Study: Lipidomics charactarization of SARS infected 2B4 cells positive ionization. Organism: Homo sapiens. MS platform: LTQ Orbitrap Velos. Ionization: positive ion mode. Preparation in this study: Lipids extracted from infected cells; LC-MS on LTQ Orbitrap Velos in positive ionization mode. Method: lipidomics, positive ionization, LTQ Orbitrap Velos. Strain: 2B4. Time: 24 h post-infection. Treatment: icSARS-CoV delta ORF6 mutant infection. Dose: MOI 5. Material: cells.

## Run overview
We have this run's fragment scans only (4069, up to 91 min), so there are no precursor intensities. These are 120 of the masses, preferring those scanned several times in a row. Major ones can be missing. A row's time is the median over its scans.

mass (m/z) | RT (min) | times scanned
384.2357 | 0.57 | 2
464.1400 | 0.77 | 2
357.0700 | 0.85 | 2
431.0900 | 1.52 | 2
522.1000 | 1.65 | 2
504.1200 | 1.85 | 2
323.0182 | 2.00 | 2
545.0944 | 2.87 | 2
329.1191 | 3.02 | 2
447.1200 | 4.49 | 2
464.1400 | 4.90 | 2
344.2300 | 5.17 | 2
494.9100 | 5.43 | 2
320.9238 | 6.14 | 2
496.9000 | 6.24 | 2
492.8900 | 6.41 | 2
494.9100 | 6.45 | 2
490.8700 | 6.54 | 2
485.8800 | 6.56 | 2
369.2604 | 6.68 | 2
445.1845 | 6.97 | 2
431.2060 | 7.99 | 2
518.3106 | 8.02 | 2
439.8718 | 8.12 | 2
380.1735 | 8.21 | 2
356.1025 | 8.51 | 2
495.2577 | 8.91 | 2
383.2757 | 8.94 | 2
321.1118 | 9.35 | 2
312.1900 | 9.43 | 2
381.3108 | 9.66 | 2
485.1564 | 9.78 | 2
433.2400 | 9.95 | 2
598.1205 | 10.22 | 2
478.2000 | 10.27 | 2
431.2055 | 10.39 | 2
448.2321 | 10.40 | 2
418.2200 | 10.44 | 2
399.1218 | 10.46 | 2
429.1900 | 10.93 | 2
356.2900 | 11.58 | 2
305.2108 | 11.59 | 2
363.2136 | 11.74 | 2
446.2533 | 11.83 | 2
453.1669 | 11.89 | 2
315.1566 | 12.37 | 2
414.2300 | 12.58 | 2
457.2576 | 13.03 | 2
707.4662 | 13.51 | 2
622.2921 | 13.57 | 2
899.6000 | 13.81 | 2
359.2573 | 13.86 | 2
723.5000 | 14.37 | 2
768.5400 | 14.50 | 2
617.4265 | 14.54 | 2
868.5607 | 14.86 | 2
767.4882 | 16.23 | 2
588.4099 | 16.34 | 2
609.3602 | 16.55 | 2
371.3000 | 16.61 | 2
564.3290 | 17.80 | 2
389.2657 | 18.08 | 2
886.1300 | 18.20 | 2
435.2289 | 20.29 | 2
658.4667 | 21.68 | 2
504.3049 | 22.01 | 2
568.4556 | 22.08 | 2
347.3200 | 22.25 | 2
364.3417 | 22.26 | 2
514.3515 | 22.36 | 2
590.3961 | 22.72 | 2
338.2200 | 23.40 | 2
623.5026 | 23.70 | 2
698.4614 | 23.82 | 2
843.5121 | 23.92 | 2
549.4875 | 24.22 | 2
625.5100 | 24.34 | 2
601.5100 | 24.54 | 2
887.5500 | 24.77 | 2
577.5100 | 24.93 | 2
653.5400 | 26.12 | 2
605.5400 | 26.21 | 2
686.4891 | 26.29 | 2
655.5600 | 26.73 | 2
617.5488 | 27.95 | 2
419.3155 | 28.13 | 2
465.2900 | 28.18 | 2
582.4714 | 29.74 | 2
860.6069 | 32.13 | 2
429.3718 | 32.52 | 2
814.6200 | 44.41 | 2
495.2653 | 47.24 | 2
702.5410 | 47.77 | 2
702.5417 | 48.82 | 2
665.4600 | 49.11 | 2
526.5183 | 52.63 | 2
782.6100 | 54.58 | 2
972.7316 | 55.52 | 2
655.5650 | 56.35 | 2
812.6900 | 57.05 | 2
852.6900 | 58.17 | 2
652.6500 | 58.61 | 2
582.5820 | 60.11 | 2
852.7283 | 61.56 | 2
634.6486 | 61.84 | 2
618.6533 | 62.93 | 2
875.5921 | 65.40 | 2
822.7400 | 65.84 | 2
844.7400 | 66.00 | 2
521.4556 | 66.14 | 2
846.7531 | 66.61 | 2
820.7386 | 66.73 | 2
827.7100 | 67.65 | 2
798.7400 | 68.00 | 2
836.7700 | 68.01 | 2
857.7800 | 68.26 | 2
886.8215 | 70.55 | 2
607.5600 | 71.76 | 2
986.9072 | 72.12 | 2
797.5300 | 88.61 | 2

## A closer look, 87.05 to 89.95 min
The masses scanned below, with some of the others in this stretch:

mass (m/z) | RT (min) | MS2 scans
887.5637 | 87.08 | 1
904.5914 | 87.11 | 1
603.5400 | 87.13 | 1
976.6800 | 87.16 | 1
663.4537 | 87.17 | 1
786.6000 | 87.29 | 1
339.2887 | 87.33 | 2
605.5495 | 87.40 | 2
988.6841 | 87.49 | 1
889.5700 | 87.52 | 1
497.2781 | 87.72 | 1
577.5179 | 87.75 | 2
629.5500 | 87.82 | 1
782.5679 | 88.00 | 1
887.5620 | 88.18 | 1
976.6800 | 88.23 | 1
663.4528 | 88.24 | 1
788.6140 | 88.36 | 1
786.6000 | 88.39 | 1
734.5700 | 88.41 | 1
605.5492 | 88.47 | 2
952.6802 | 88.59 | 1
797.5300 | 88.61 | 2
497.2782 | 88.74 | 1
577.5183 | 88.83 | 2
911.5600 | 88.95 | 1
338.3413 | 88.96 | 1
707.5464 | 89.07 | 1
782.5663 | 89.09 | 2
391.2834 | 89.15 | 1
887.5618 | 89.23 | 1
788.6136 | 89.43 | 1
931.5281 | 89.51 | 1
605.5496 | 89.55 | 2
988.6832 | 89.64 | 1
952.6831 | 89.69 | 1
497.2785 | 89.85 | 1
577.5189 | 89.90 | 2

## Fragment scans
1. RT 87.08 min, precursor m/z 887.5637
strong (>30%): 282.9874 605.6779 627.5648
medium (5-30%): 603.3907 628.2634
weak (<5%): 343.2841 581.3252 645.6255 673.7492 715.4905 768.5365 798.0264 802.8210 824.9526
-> Tentatively the lipid PI 38:4 (C47H83O13P, [M+H]+). This scan alone may not settle the call. (p = 0.67).
Assigned peaks:
- 603.3907 C35H55O8+

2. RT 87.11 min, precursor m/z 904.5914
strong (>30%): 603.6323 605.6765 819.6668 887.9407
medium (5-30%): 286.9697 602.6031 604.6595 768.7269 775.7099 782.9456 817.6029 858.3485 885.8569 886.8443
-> Best ion formula, uncertain: C47H87NO13P+. This scan alone may not settle the call. Much of the strong signal is not assigned to this ion.

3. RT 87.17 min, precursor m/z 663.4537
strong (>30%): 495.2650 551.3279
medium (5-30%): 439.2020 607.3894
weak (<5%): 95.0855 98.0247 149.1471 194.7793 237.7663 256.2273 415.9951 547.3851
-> Likely Tris(2,4-di-tert-butylphenyl)phosphate, CC(C)(C)c1ccc(OP(=O)(Oc2ccc(C(C)(C)C)cc2C(C)(C)C)Oc2ccc(C(C)(C)C)cc2C(C)(C)C)c(C(C)(C)C)c1 or a close isomer (C42H63O4P, [M+H]+). (p = 0.74). Class: Organic phosphoric acids and derivatives.
Structure candidates for C42H63O4P [M+H]+, most likely first:
- Tris(2,4-di-tert-butylphenyl)phosphate, CC(C)(C)c1ccc(OP(=O)(Oc2ccc(C(C)(C)C)cc2C(C)(C)C)Oc2ccc(C(C)(C)C)cc2C(C)(C)C)c(C(C)(C)C)c1 (0.43)
- tris(3,5-ditert-butylphenyl) phosphate, CC(C)(C)c1cc(OP(=O)(Oc2cc(C(C)(C)C)cc(C(C)(C)C)c2)Oc2cc(C(C)(C)C)cc(C(C)(C)C)c2)cc(C(C)(C)C)c1 (0.04)
- none of these (0.53)
Assigned peaks:
- 95.0855 C7H11+
- 439.2020 C26H32O4P+
- 495.2650 C30H40O4P+
- 551.3279 C34H48O4P+
- 607.3894 C38H56O4P+ loss of C4H8

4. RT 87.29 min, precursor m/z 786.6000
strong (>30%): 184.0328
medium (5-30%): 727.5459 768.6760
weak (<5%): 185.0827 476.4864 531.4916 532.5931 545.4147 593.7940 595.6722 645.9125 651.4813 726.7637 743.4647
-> Best ion formula, uncertain: C44H85NO8P+.

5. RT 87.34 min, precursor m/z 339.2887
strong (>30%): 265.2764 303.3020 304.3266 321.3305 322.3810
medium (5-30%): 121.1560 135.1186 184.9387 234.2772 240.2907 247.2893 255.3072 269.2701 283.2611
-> Composition C21H39O3+; not identified further. This scan alone may not settle the call. Much of the strong signal is not assigned to this ion.

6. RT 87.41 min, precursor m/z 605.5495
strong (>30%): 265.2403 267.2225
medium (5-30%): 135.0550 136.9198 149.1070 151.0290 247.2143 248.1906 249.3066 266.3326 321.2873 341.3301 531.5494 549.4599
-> Composition C39H73O4+; not identified further. This scan alone may not settle the call. Much of the strong signal is not assigned to this ion.

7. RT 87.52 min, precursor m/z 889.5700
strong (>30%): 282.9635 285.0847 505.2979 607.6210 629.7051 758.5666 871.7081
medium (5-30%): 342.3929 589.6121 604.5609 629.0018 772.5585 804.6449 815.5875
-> Best ion formula, uncertain: C47H84O13P+. The selected precursor is its M+2 isotope peak.

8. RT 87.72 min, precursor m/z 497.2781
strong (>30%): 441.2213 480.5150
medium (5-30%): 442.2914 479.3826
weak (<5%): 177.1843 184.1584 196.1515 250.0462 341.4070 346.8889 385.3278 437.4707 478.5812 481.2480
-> Composition C28H43NaO4P+; not identified further. This ion alone may not settle the call. Much of the strong signal is not assigned to this ion.

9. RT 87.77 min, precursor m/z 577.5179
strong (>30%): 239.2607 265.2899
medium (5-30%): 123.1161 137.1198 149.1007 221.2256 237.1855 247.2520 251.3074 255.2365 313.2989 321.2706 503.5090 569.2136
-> Best ion formula, uncertain: C37H69O4+.

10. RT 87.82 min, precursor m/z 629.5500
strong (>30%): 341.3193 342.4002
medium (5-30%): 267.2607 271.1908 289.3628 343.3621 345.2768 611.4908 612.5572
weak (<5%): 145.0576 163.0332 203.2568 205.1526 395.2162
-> Best ion formula, uncertain: C41H73O4+. (p = 0.55).
Assigned peaks:
- 271.1908 C15H27O4+
- 341.3193 C25H41+

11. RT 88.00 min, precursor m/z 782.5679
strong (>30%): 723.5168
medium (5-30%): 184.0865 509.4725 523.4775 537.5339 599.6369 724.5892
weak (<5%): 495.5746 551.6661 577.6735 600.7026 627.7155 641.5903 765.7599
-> Best ion formula, uncertain: C42H82NNaO8P+. This scan alone may not settle the call. (p = 0.84)

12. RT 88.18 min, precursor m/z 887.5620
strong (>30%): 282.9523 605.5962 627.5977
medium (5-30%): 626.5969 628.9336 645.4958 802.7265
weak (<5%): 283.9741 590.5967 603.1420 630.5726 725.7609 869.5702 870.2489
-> Best ion formula, uncertain: C47H84O13P+. This scan alone may not settle the call.

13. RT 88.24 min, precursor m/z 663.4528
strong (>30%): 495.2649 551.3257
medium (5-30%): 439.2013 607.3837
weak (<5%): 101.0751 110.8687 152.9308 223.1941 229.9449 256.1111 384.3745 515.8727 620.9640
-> Likely Tris(2,4-di-tert-butylphenyl)phosphate, CC(C)(C)c1ccc(OP(=O)(Oc2ccc(C(C)(C)C)cc2C(C)(C)C)Oc2ccc(C(C)(C)C)cc2C(C)(C)C)c(C(C)(C)C)c1 or a close isomer (C42H63O4P, [M+H]+). (p = 0.74). Class: Organic phosphoric acids and derivatives.
Structure candidates for C42H63O4P [M+H]+, most likely first:
- Tris(2,4-di-tert-butylphenyl)phosphate, CC(C)(C)c1ccc(OP(=O)(Oc2ccc(C(C)(C)C)cc2C(C)(C)C)Oc2ccc(C(C)(C)C)cc2C(C)(C)C)c(C(C)(C)C)c1 (0.43)
- tris(3,5-ditert-butylphenyl) phosphate, CC(C)(C)c1cc(OP(=O)(Oc2cc(C(C)(C)C)cc(C(C)(C)C)c2)Oc2cc(C(C)(C)C)cc(C(C)(C)C)c2)cc(C(C)(C)C)c1 (0.04)
- none of these (0.53)
Assigned peaks:
- 439.2013 C26H32O4P+
- 495.2649 C30H40O4P+

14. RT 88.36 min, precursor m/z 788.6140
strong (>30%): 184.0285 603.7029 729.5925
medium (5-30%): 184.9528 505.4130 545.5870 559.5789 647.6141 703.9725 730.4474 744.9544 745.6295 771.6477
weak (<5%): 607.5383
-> Best ion formula, uncertain: C44H87NO8P+. This scan alone may not settle the call.

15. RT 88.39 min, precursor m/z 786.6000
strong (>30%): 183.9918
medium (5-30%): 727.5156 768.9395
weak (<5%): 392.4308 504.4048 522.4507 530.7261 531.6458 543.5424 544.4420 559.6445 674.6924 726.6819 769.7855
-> Best ion formula, uncertain: C44H85NO8P+. (p = 0.88). Class: Glycerophospholipids.
Assigned peaks:
- 183.9918 C7H5O4P+•

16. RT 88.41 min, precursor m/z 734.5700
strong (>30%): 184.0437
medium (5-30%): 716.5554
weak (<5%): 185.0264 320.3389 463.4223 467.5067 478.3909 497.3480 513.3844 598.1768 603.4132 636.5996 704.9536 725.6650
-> Best ion formula, uncertain: C40H81NO8P+. This scan alone may not settle the call. (p = 0.82)

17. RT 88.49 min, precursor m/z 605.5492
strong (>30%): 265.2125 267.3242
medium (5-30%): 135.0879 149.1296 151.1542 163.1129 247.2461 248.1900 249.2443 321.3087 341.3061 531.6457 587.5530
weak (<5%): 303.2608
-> Best ion formula, uncertain: C39H73O4+. Much of the strong signal is not assigned to this ion.

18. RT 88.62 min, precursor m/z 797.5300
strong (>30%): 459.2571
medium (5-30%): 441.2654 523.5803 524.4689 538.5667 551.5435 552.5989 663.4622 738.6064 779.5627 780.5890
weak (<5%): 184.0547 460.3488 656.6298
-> Best ion formula, uncertain: C42H79NaO10P+. This scan alone may not settle the call.

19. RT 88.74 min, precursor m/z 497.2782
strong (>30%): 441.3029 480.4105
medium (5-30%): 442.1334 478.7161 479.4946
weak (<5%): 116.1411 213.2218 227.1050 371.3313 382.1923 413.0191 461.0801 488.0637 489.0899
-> Composition C28H43NaO4P+; not identified further. This ion alone may not settle the call.

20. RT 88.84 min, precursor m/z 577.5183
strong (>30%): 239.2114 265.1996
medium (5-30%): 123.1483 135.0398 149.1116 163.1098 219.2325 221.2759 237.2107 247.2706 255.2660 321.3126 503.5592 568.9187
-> Composition C37H69O4+; not identified further. This scan alone may not settle the call. Much of the strong signal is not assigned to this ion.

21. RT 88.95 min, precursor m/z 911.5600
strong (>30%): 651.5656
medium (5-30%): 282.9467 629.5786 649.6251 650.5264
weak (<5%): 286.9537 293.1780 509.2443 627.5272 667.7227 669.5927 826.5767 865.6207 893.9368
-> Tentatively the lipid PI 38:3 (C47H85O13P, [M+Na]+). This scan alone may not settle the call. (p = 0.70).
Assigned peaks:
- 282.9467 C4H5NaO11P+
- 649.6251 C44H82NaO+

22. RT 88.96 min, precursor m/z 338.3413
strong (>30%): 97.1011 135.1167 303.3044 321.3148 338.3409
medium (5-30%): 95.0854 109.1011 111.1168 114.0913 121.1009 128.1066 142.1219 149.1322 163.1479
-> Lipid FA 22:1 amide (C22H43NO, [M+H]+); chains and positions are not fixed. (p = 0.97).
Assigned peaks:
- 95.0854 C7H11+
- 97.1011 C7H13+
- 109.1011 C8H13+
- 111.1168 C8H15+
- 114.0913 C6H12NO+
- 121.1009 C9H13+
- 128.1066 C7H14NO+
- 135.1167 C10H15+
- 142.1219 C8H16NO+
- 149.1322 C11H17+
- 163.1479 C12H19+
- 303.3044 C22H39+ loss of H2O + NH3
- 321.3148 C22H41O+ loss of NH3
- 338.3409 C22H44NO+ (precursor)

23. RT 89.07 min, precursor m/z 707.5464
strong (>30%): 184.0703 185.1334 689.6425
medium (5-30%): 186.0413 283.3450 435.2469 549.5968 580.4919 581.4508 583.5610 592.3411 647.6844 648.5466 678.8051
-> Best ion formula, uncertain: C41H76N2O5P+.

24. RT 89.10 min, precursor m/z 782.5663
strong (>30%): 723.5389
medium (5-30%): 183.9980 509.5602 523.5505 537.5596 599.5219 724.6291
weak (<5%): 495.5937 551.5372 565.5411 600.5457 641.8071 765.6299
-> Composition C42H82NNaO8P+; not identified further. This scan alone may not settle the call.

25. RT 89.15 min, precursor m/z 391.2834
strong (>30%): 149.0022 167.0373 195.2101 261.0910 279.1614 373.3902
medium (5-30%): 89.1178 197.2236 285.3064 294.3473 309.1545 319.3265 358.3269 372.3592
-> Likely formula C24H38O4 ([M+H]+, ion C24H39O4+). Much of the strong signal is not assigned to this ion.

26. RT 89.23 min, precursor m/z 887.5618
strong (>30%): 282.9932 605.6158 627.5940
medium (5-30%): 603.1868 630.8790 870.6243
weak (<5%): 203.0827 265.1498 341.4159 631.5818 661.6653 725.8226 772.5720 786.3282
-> Best ion formula, uncertain: C47H84O13P+. This scan alone may not settle the call.

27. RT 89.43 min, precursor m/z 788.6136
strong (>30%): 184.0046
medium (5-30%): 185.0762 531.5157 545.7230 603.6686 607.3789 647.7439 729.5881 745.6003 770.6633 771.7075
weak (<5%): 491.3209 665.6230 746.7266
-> Best ion formula, uncertain: C44H87NO8P+. This scan alone may not settle the call.

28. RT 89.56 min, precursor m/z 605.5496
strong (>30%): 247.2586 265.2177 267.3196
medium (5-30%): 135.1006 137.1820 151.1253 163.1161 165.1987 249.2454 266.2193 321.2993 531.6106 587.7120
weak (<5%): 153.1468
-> Composition C39H73O4+; not identified further. This scan alone may not settle the call.

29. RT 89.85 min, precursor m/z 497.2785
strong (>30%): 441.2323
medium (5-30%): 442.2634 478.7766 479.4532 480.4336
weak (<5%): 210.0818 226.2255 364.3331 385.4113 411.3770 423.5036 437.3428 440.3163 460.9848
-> Best ion formula, uncertain: C28H43NaO4P+. This ion alone may not settle the call.

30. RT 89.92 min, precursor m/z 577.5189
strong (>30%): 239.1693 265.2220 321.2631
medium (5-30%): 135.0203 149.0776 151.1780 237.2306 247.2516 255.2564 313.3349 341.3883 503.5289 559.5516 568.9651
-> Composition C37H69O4+; not identified further. This scan alone may not settle the call. Much of the strong signal is not assigned to this ion.

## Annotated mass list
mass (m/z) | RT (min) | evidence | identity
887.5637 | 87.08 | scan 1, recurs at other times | tentatively PI 38:4, C47H83O13P [M+H]+ (perhaps background, or a peak's tail)
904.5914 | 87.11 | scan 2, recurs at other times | tentatively C47H87NO13P+ (the spectrum may be mixed) (perhaps background, or a peak's tail)
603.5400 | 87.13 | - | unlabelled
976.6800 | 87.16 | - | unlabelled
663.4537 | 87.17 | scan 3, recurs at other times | likely Tris(2,4-di-tert-butylphenyl)phosphate or an isomer, C42H63O4P [M+H]+, usually a lab contaminant (perhaps background, or a peak's tail)
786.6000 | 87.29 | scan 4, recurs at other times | tentatively C44H85NO8P+ (perhaps background, or a peak's tail)
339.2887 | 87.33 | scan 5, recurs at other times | probably C21H39O3+ (the spectrum may be mixed) (perhaps background, or a peak's tail)
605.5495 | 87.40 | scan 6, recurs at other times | probably C39H73O4+ (the spectrum may be mixed) (perhaps background, or a peak's tail)
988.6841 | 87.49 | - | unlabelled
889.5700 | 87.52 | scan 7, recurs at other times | perhaps an isotope peak of C47H84O13P+ (perhaps background, or a peak's tail)
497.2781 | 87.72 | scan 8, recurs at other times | probably C28H43NaO4P+ (the spectrum may be mixed) (perhaps background, or a peak's tail)
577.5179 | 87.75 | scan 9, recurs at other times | tentatively C37H69O4+ (perhaps background, or a peak's tail)
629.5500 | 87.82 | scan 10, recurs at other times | tentatively C41H73O4+ (perhaps background, or a peak's tail)
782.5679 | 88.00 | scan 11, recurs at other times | tentatively C42H82NNaO8P+ (perhaps background, or a peak's tail)
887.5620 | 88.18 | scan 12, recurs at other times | tentatively C47H84O13P+ (perhaps background, or a peak's tail)
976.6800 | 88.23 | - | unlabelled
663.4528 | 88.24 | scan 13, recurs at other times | likely Tris(2,4-di-tert-butylphenyl)phosphate or an isomer, C42H63O4P [M+H]+, usually a lab contaminant (perhaps background, or a peak's tail)
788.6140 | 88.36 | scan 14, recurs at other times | tentatively C44H87NO8P+ (perhaps background, or a peak's tail)
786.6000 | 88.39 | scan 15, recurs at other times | tentatively C44H85NO8P+ (perhaps background, or a peak's tail)
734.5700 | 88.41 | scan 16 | tentatively C40H81NO8P+
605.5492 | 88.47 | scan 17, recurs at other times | tentatively C39H73O4+ (the spectrum may be mixed) (perhaps background, or a peak's tail)
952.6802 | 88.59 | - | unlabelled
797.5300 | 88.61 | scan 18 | tentatively C42H79NaO10P+
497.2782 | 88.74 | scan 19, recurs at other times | probably C28H43NaO4P+ (perhaps background, or a peak's tail)
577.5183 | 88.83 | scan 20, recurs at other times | probably C37H69O4+ (the spectrum may be mixed) (perhaps background, or a peak's tail)
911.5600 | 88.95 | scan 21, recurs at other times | tentatively PI 38:3, C47H85O13P [M+Na]+ (perhaps background, or a peak's tail)
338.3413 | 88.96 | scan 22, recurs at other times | FA 22:1 amide, C22H43NO [M+H]+, usually a lab contaminant (perhaps background, or a peak's tail)
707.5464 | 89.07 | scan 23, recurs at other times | tentatively C41H76N2O5P+ (perhaps background, or a peak's tail)
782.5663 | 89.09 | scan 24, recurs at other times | probably C42H82NNaO8P+ (perhaps background, or a peak's tail)
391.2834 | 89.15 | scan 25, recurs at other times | probably C24H38O4 [M+H]+ (the spectrum may be mixed) (perhaps background, or a peak's tail)
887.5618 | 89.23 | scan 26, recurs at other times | tentatively C47H84O13P+ (perhaps background, or a peak's tail)
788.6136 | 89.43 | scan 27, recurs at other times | tentatively C44H87NO8P+ (perhaps background, or a peak's tail)
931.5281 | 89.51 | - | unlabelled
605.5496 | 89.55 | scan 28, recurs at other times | probably C39H73O4+ (perhaps background, or a peak's tail)
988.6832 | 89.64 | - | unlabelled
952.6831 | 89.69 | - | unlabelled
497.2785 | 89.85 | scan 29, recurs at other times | tentatively C28H43NaO4P+ (perhaps background, or a peak's tail)
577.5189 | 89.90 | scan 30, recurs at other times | probably C37H69O4+ (the spectrum may be mixed) (perhaps background, or a peak's tail)